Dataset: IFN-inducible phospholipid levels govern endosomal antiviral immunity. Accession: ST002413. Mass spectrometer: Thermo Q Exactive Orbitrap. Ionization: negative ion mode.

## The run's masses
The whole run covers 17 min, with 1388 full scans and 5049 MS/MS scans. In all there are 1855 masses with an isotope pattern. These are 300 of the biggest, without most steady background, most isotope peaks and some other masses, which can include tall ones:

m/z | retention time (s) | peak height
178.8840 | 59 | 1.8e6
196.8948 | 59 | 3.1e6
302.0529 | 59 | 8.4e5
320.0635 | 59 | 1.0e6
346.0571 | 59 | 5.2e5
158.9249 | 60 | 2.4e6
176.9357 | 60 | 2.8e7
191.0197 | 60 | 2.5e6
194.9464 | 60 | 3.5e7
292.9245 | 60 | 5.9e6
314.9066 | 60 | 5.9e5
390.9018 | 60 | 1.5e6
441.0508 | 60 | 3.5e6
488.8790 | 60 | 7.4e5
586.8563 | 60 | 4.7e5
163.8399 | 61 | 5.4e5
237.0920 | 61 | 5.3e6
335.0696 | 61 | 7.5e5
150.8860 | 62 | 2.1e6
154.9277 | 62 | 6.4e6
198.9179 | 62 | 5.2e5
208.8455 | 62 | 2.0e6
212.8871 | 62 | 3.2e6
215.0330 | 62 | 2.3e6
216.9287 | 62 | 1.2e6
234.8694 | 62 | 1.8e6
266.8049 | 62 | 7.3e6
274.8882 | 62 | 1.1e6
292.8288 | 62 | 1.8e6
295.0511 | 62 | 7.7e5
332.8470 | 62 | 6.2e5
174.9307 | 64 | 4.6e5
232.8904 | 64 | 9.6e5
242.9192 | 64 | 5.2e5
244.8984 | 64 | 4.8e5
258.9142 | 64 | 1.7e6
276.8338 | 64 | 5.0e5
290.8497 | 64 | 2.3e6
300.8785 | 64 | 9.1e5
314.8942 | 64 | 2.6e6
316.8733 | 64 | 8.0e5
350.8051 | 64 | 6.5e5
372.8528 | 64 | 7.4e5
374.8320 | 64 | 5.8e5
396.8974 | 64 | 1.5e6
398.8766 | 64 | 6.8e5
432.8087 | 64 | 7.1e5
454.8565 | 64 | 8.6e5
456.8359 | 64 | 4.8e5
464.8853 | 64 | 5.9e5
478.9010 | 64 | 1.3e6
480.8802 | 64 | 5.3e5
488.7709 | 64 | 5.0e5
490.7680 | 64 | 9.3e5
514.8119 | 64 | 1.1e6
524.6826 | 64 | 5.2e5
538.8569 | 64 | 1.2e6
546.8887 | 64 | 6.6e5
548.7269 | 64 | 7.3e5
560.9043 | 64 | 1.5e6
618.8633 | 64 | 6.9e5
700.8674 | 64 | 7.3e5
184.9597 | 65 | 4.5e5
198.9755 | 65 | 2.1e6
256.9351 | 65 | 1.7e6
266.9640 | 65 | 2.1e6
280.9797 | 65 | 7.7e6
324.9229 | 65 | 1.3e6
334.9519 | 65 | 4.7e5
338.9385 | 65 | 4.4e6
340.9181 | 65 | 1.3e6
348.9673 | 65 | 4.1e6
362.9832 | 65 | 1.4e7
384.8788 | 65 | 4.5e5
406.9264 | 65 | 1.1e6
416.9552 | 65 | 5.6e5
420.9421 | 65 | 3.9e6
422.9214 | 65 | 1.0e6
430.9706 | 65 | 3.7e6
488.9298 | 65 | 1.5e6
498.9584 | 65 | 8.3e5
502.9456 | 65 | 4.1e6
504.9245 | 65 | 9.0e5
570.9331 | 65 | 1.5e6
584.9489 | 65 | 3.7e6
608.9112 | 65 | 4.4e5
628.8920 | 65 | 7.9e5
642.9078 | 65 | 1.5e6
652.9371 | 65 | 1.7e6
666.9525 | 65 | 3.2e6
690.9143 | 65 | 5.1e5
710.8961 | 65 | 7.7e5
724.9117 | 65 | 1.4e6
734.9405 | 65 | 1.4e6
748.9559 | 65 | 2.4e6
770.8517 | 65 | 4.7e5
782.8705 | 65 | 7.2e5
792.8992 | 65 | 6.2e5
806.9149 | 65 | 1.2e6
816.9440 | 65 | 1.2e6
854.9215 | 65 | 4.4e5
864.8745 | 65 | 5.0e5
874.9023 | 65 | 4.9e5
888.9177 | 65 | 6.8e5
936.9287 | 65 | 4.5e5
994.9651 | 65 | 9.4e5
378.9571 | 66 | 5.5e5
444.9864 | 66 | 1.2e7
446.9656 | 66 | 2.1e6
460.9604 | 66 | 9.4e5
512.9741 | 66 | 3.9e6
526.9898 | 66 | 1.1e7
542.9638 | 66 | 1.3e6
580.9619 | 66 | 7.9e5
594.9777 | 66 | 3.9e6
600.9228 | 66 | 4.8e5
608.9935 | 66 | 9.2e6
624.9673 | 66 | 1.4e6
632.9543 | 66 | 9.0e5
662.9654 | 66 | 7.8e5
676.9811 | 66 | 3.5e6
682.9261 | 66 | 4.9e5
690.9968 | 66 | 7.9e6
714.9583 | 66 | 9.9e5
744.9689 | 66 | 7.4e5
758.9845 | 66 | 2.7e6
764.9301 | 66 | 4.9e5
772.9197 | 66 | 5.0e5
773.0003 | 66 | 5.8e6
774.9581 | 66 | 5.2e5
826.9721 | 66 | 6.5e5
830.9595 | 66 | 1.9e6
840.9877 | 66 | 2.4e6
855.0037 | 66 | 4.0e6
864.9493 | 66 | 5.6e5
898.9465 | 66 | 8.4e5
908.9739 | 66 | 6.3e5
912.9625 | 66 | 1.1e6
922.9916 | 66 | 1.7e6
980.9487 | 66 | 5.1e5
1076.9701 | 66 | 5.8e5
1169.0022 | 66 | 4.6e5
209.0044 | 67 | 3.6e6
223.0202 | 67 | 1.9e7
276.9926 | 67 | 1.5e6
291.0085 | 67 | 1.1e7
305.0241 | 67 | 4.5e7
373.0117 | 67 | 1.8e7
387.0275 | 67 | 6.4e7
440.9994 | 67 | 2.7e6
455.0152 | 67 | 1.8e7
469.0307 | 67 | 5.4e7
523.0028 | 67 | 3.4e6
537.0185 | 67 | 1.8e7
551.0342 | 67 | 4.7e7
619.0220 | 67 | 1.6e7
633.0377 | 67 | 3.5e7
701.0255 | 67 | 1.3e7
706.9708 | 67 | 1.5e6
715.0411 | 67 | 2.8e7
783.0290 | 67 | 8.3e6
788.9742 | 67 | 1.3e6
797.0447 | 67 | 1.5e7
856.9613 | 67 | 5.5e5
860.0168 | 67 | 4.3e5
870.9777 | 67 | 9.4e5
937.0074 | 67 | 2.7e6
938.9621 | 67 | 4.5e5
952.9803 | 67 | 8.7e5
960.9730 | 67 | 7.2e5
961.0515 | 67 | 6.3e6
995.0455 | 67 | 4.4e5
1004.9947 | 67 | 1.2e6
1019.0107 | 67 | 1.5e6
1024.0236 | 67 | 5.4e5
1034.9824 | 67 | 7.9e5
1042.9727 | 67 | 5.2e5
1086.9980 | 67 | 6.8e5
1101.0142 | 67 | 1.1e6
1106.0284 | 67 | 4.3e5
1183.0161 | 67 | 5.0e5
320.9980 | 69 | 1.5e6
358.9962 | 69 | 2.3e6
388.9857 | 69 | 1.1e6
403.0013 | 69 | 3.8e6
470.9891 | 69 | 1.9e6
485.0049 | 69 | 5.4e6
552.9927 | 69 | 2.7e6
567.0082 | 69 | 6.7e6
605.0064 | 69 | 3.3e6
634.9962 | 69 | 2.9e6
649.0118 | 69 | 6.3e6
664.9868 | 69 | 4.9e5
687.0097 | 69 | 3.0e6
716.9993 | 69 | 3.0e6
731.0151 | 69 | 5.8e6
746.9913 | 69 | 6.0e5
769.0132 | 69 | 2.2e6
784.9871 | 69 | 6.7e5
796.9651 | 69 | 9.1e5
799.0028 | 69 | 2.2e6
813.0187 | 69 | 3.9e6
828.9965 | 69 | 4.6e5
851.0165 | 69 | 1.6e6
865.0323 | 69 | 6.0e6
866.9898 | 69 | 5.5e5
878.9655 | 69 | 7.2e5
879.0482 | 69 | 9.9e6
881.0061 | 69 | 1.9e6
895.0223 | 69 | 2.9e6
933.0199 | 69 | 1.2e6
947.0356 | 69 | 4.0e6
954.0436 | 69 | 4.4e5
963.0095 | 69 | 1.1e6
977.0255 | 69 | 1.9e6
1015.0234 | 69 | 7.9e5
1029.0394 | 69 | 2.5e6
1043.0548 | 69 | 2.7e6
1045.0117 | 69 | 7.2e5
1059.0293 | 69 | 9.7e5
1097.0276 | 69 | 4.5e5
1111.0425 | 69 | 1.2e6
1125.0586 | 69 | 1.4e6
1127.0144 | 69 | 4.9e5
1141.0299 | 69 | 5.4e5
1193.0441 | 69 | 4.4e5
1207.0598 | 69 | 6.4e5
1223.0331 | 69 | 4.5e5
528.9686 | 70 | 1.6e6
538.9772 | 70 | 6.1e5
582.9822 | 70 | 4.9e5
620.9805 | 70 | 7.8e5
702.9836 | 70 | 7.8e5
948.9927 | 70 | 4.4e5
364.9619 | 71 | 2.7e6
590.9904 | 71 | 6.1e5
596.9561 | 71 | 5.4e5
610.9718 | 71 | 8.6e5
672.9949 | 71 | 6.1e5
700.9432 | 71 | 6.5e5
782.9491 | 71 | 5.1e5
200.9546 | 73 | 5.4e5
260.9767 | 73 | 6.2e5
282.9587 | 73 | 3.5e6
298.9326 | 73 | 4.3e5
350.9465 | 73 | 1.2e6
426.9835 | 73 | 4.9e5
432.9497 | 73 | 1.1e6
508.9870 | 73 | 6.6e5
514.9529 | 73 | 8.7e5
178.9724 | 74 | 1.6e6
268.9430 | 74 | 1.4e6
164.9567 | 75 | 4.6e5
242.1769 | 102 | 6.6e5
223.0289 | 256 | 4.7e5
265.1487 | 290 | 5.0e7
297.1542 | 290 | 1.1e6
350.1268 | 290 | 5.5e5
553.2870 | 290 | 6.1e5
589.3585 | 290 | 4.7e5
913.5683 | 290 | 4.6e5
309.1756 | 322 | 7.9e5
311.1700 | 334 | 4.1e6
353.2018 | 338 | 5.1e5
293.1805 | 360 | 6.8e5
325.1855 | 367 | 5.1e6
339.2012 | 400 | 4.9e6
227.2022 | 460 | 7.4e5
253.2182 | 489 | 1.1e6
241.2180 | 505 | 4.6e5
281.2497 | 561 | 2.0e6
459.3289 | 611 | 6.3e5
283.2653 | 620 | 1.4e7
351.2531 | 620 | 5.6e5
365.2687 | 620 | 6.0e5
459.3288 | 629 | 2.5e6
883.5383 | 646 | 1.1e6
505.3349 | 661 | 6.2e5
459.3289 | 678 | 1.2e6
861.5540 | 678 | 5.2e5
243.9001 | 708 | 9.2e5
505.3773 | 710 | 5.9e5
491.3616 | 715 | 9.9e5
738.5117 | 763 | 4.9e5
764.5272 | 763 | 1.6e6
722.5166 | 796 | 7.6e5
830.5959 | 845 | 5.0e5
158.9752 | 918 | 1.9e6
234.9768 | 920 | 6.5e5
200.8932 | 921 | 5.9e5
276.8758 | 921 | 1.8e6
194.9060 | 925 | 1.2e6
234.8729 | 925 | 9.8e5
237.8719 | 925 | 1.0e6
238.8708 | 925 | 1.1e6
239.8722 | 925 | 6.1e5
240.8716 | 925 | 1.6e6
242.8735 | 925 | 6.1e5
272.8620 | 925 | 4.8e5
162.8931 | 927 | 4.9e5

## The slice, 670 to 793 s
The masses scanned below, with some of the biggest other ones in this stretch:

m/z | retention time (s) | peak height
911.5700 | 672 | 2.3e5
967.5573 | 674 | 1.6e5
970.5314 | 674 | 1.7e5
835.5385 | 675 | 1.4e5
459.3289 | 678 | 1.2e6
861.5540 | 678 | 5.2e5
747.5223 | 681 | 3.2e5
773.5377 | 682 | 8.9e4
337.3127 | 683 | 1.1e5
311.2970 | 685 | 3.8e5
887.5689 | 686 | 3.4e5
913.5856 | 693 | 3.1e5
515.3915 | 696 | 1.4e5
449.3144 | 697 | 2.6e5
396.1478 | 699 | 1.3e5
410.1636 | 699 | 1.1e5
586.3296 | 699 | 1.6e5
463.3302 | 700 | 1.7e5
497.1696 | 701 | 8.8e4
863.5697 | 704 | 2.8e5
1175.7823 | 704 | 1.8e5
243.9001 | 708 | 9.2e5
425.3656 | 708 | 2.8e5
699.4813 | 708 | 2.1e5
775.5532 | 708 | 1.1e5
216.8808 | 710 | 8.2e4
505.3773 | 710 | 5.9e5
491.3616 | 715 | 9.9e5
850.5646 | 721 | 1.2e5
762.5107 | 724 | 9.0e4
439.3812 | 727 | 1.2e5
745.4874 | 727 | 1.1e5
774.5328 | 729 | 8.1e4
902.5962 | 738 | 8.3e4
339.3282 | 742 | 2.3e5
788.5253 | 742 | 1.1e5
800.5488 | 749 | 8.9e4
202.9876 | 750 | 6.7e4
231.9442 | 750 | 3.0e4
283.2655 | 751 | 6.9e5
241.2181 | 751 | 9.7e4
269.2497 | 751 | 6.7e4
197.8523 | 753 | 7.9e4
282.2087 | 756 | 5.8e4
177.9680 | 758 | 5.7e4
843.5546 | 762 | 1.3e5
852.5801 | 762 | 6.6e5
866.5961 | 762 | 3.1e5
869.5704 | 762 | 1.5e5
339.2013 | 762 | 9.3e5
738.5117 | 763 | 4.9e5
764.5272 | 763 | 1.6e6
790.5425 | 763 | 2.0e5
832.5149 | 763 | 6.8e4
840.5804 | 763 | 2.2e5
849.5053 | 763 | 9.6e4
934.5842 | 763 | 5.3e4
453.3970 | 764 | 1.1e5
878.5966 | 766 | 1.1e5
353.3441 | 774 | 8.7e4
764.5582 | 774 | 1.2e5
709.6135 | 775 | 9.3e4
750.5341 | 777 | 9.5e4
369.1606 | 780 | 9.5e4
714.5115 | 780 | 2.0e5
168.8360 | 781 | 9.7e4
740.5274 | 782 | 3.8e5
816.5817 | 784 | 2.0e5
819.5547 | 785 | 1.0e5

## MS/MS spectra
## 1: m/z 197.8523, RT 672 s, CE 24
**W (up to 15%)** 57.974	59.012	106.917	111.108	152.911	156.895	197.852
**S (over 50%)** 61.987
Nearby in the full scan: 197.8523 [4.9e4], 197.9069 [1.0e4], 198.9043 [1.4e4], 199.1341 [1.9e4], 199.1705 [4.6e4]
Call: Reads as inorganic or metal-containing ion. The spectrum may be mixed.

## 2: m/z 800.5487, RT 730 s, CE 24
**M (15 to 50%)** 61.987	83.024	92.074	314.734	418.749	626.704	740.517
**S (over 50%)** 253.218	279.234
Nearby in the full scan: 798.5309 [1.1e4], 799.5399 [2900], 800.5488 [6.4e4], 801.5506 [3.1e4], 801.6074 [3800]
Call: Ion formula C43H79NO10P-; adduct and structure open. Class: Glycerophospholipids. A better scan would help confirm this.
Annotated peaks: m/z 253.218 C16H29O2-

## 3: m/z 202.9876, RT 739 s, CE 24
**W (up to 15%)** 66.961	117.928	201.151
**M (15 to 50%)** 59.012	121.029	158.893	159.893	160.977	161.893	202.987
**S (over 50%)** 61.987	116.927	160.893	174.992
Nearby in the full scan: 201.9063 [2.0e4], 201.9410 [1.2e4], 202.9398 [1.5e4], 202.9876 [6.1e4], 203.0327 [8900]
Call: Reads as inorganic or metal-containing ion. A better scan would help confirm this.

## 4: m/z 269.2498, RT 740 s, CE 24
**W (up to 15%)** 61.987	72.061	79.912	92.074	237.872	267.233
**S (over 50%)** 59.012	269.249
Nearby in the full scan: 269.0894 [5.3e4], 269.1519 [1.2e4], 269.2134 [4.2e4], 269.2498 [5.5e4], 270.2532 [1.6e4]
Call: Ion formula C17H33O2-; adduct and structure open. The spectrum may be mixed.

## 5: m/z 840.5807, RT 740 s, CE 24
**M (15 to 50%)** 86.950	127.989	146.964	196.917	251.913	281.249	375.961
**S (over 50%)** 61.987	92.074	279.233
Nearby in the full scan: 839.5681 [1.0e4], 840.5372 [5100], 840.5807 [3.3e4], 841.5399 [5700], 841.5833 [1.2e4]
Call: Ion formula probably C46H83NO10P-.

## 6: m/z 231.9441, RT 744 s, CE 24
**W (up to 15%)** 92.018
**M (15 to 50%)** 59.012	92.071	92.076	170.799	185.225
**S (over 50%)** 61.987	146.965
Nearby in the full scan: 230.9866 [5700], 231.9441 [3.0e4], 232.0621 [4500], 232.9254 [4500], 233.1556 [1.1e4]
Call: Reads as inorganic or metal-containing ion.

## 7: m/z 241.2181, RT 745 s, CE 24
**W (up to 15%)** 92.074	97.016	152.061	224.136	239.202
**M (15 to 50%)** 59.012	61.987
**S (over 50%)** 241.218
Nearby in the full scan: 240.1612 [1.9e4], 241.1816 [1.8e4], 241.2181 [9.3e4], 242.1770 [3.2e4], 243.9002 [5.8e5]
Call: Ion formula probably C15H29O2-. May be an in-source fragment.

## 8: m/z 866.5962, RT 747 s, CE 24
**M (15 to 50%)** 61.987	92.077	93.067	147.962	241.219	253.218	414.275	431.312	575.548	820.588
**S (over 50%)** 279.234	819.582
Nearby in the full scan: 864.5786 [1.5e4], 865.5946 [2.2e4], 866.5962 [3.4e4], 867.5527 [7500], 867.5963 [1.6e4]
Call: Ion formula probably C48H85NO10P-.

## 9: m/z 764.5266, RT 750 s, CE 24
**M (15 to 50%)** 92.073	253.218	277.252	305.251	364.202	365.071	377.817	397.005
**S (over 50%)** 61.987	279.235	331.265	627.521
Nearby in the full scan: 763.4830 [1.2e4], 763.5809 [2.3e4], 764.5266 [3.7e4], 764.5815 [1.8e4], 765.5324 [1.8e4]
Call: Ion formula C43H75NO8P-; adduct and structure open. A better scan would help confirm this.

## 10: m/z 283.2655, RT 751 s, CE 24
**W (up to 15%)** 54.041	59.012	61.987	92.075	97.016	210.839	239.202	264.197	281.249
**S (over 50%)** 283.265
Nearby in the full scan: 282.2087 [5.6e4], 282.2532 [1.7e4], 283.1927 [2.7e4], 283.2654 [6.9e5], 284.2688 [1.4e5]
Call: Ion formula C18H35O2-; adduct and structure open.

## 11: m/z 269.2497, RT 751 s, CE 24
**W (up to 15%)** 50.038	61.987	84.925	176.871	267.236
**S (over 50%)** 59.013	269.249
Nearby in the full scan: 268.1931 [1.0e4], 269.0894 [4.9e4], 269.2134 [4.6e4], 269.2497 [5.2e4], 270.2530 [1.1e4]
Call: Ion formula C17H33O2-; adduct and structure open. The spectrum may be mixed.

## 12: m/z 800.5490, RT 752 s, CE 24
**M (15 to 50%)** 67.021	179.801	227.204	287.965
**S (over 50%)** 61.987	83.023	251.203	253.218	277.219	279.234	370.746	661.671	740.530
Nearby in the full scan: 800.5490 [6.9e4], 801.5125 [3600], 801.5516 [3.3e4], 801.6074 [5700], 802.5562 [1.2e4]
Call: Ion formula C43H79NO10P-; adduct and structure open.

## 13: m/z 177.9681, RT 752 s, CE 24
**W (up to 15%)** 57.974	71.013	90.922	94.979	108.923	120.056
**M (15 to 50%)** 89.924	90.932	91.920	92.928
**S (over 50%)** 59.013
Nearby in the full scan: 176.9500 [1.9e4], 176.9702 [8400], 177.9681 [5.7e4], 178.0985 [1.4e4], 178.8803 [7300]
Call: Reads as inorganic or metal-containing ion.

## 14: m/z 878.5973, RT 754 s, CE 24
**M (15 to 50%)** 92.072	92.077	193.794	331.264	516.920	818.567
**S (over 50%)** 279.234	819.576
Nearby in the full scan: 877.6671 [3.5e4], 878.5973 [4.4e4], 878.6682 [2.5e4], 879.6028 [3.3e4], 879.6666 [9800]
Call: phosphatidylcholine; PC 18:2_22:4; C48H84NO8P; [M+HCOO]-.
Annotated peaks: m/z 92.072 C3H10NO2-; m/z 279.234 C18H31O2-; m/z 331.264 C22H35O2-

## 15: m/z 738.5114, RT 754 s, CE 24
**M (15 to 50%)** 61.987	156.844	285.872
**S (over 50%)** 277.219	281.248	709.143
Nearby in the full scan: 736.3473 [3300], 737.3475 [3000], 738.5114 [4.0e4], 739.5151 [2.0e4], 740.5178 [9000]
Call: Ion formula probably C41H73NO8P-. Some main peaks are unassigned, so the spectrum may be mixed.

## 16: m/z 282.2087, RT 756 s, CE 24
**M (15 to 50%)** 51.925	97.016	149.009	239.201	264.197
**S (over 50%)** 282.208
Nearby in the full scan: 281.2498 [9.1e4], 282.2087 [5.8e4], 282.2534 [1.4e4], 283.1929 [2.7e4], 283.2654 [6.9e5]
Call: Ion formula probably C16H28NO3-.

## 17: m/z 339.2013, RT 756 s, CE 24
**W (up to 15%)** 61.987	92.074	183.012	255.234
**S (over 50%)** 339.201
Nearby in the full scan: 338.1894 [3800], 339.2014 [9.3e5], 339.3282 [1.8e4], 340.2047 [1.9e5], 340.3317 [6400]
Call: Ion formula probably C19H31O3S-.

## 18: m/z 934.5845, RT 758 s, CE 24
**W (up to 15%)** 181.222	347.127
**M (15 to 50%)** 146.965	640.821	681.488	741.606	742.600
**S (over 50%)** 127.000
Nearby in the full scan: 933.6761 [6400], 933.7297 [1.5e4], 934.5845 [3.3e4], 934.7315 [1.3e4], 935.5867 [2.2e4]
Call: Ion formula probably C49H86NNaO12P-. Another ion of the same compound would help confirm this.

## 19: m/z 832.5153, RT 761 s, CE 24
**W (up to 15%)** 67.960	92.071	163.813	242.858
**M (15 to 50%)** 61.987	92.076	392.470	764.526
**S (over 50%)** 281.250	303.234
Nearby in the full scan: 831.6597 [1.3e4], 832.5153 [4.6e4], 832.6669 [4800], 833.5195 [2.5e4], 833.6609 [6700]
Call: Ion formula probably C44H76NNaO10P-. Another ion of the same compound would help confirm this.
Annotated peaks: m/z 92.071 C3H10NO2-; m/z 303.234 C20H31O2-; m/z 764.526 C43H75NO8P- (CHNaO2 lost)

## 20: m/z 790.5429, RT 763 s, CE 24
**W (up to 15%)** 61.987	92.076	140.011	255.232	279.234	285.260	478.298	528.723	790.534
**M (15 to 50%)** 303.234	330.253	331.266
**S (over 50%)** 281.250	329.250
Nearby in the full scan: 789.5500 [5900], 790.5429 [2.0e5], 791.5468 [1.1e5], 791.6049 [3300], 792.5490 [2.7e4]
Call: Level 3: PE 18:1_22:5 | C45H78NO8P | [M-H]-.
Annotated peaks: m/z 255.232 C16H31O2-; m/z 279.234 C18H31O2-; m/z 285.260 C21H33-; m/z 303.234 C20H31O2-; m/z 790.534 C45H77NO8P- precursor

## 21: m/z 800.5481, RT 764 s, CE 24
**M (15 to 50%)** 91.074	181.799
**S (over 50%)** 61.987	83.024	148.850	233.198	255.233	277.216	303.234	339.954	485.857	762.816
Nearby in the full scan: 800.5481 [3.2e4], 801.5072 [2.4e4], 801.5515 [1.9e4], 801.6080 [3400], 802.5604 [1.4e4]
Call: Ion formula probably C43H79NO10P-.

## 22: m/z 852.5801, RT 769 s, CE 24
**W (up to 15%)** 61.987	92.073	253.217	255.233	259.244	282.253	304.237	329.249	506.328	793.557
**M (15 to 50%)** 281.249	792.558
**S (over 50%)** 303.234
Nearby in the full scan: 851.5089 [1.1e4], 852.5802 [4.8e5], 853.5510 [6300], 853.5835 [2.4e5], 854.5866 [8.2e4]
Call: This mass peaks at the same time as that of scan 8, and the two masses fit one molecule, C46H82NO8P, as [M+CH3COO]- there and [M+HCOO]- here. phosphatidylcholine; PC 18:1_20:4; C46H82NO8P; [M+HCOO]-.
Annotated peaks: m/z 255.233 C16H31O2-; m/z 259.244 C19H31-; m/z 281.249 C18H33O2-; m/z 303.234 C20H31O2-; m/z 329.249 C22H33O2-

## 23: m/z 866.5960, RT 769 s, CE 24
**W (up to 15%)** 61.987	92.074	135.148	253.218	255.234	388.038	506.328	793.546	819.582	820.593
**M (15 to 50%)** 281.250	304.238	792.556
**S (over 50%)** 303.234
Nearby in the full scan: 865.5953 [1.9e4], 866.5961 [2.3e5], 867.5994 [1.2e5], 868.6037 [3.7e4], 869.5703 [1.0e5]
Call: [M+CH3COO]- of PC 18:1_20:4, C46H82NO8P (rule-based lipid annotation).
Annotated peaks: m/z 253.218 C16H29O2-; m/z 255.234 C16H31O2-; m/z 303.234 C20H31O2-; m/z 792.556 C45H79NO8P- (C3H6O2 lost)

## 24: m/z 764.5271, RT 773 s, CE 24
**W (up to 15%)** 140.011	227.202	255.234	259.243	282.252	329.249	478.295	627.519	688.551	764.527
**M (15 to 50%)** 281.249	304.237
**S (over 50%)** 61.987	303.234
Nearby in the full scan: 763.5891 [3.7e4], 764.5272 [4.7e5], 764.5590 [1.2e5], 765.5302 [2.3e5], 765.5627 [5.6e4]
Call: The fragments point to phosphatidylethanolamine: PE 18:1_20:4, C43H76NO8P, [M-H]-.
Annotated peaks: m/z 140.011 C2H7NO4P-; m/z 227.202 C14H27O2-; m/z 255.234 C16H31O2-; m/z 259.243 C19H31-; m/z 281.249 C18H33O2-; m/z 303.234 C20H31O2-; m/z 329.249 C22H33O2-; m/z 478.295 C23H45NO7P-; m/z 764.527 C43H75NO8P- precursor

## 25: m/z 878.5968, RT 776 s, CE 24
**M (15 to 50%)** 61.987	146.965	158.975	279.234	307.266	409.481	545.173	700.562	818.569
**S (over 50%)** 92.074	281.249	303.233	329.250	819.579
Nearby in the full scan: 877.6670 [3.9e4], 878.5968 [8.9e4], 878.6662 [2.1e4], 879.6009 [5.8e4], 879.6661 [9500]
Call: Lipid: PC 40:6 (C48H84NO8P, [M+HCOO]-).
Annotated peaks: m/z 279.234 C18H31O2-; m/z 281.249 C18H33O2-; m/z 303.233 C20H31O2-; m/z 329.250 C22H33O2-; m/z 818.569 C47H81NO8P- (C2H4O2 lost); m/z 819.579 C47H82NO8P-•

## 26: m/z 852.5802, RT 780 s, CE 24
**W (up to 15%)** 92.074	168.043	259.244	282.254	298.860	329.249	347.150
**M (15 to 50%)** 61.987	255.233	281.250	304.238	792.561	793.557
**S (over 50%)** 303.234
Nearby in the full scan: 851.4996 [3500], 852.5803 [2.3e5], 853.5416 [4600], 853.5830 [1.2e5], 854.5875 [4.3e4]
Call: Elutes with scan 23, and together they fit one molecule, C46H82NO8P, as [M+CH3COO]- there and [M+HCOO]- here. So this ion is probably C47H83NO10P-.
Annotated peaks: m/z 168.043 C4H11NO4P-; m/z 255.233 C16H31O2-; m/z 259.244 C19H31-; m/z 281.250 C18H33O2-; m/z 303.234 C20H31O2-; m/z 329.249 C22H33O2-; m/z 347.150 C19H23O6-

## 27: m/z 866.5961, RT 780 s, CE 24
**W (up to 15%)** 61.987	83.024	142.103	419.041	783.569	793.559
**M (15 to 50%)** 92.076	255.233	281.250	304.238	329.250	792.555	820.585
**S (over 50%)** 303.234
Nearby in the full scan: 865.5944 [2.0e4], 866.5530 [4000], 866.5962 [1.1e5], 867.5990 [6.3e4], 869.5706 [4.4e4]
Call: Level 3: PC 38:5 | C46H82NO8P | [M+CH3COO]-.
Annotated peaks: m/z 255.233 C16H31O2-; m/z 281.250 C18H33O2-; m/z 792.555 C45H79NO8P- (C3H6O2 lost); m/z 820.585 C47H83NO8P- (CH2O2 lost)

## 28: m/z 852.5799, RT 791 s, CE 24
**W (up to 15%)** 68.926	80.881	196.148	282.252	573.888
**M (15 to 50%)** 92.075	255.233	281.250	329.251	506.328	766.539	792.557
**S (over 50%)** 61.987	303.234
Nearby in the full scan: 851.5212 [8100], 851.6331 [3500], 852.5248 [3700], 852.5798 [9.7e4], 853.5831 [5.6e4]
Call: This mass peaks at the same time as that of scan 23, and together they fit one molecule, C46H82NO8P, as [M+CH3COO]- there and [M+HCOO]- here. Lipid: PC 18:1_20:4 (C46H82NO8P, [M+HCOO]-). Chain lengths come from the fragments; sn-positions and double-bond positions are open.
Annotated peaks: m/z 255.233 C16H31O2-; m/z 766.539 C43H77NO8P- (C4H6O2 lost); m/z 792.557 C45H79NO8P- (C2H4O2 lost)

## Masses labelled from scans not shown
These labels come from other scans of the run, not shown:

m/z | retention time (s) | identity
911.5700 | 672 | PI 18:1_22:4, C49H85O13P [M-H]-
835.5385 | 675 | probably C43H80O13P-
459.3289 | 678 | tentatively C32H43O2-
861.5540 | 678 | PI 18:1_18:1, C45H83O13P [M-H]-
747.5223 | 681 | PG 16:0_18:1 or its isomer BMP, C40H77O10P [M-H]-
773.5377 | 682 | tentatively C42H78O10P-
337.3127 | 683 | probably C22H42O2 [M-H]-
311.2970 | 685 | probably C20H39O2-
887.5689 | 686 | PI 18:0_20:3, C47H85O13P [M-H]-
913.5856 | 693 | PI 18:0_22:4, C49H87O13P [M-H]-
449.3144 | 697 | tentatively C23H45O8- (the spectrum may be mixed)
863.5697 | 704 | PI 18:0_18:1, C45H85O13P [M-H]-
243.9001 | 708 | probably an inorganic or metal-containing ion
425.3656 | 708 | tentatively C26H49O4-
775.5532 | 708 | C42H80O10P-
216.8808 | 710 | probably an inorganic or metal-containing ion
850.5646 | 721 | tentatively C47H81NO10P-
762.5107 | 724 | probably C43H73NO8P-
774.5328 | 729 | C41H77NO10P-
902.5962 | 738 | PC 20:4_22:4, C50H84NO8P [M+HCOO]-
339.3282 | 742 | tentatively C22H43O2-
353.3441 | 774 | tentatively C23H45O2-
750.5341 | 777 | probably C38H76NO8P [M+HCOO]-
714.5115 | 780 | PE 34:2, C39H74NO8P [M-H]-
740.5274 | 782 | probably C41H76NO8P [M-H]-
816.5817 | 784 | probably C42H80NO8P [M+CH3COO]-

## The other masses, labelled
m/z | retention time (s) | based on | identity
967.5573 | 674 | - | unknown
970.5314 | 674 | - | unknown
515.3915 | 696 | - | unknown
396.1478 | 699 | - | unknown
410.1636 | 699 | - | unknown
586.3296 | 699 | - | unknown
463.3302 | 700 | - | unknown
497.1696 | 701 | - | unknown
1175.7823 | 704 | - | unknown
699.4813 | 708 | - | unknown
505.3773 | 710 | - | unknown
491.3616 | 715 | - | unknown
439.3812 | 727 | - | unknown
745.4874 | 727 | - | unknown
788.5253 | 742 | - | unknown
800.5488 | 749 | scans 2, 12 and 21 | probably C43H79NO10P-
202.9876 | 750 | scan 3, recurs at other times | probably an inorganic or metal-containing ion (perhaps background, or a peak's tail)
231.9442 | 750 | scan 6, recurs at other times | probably an inorganic or metal-containing ion (perhaps background, or a peak's tail)
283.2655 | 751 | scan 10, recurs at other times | probably C18H35O2- (perhaps background, or a peak's tail)
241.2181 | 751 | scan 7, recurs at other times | tentatively C15H29O2- (perhaps background, or a peak's tail)
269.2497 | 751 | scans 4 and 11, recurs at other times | probably C17H33O2- (the spectrum may be mixed) (perhaps background, or a peak's tail)
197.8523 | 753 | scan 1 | probably an inorganic or metal-containing ion
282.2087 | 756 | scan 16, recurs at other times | tentatively C16H28NO3- (perhaps background, or a peak's tail)
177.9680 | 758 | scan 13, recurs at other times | probably an inorganic or metal-containing ion (perhaps background, or a peak's tail)
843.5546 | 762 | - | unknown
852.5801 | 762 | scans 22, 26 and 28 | PC 18:1_20:4, C46H82NO8P [M+HCOO]-
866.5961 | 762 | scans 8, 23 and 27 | PC 18:1_20:4, C46H82NO8P [M+CH3COO]-
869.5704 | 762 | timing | probably [M+NO3]- of the molecule that gives 852.5801 (PC 18:1_20:4)
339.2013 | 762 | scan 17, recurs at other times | tentatively C19H31O3S- (perhaps background, or a peak's tail)
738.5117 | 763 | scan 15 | tentatively C41H73NO8P- (the spectrum may be mixed)
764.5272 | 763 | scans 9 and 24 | PE 18:1_20:4, C43H76NO8P [M-H]-
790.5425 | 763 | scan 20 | PE 18:1_22:5, C45H78NO8P [M-H]-
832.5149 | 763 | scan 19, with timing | probably [M-H+HCOONa]- of the molecule that gives 764.5272 (PE 18:1_20:4)
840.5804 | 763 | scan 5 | tentatively C46H83NO10P-
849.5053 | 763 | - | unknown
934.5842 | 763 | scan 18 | tentatively C49H86NNaO12P-
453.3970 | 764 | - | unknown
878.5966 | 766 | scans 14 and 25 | PC 18:2_22:4, C48H84NO8P [M+HCOO]-
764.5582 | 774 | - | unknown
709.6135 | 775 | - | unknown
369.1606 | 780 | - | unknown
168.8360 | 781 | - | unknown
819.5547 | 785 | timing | probably [M+NO3]- of the molecule that gives 816.5817 (C42H80NO8P)

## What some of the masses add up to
- At 762 s, 2 masses probably come from one molecule, PC 18:1_20:4 (C46H82NO8P): 852.5801 [M+HCOO]- and 869.5704 [M+NO3]-.
- At 763 s, 2 masses probably come from one molecule, PE 18:1_20:4 (C43H76NO8P): 764.5272 [M-H]- and 832.5149 [M-H+HCOONa]-.
- At 784 s, 2 masses probably come from one molecule, C42H80NO8P: 816.5817 [M+CH3COO]- and 819.5547 [M+NO3]-.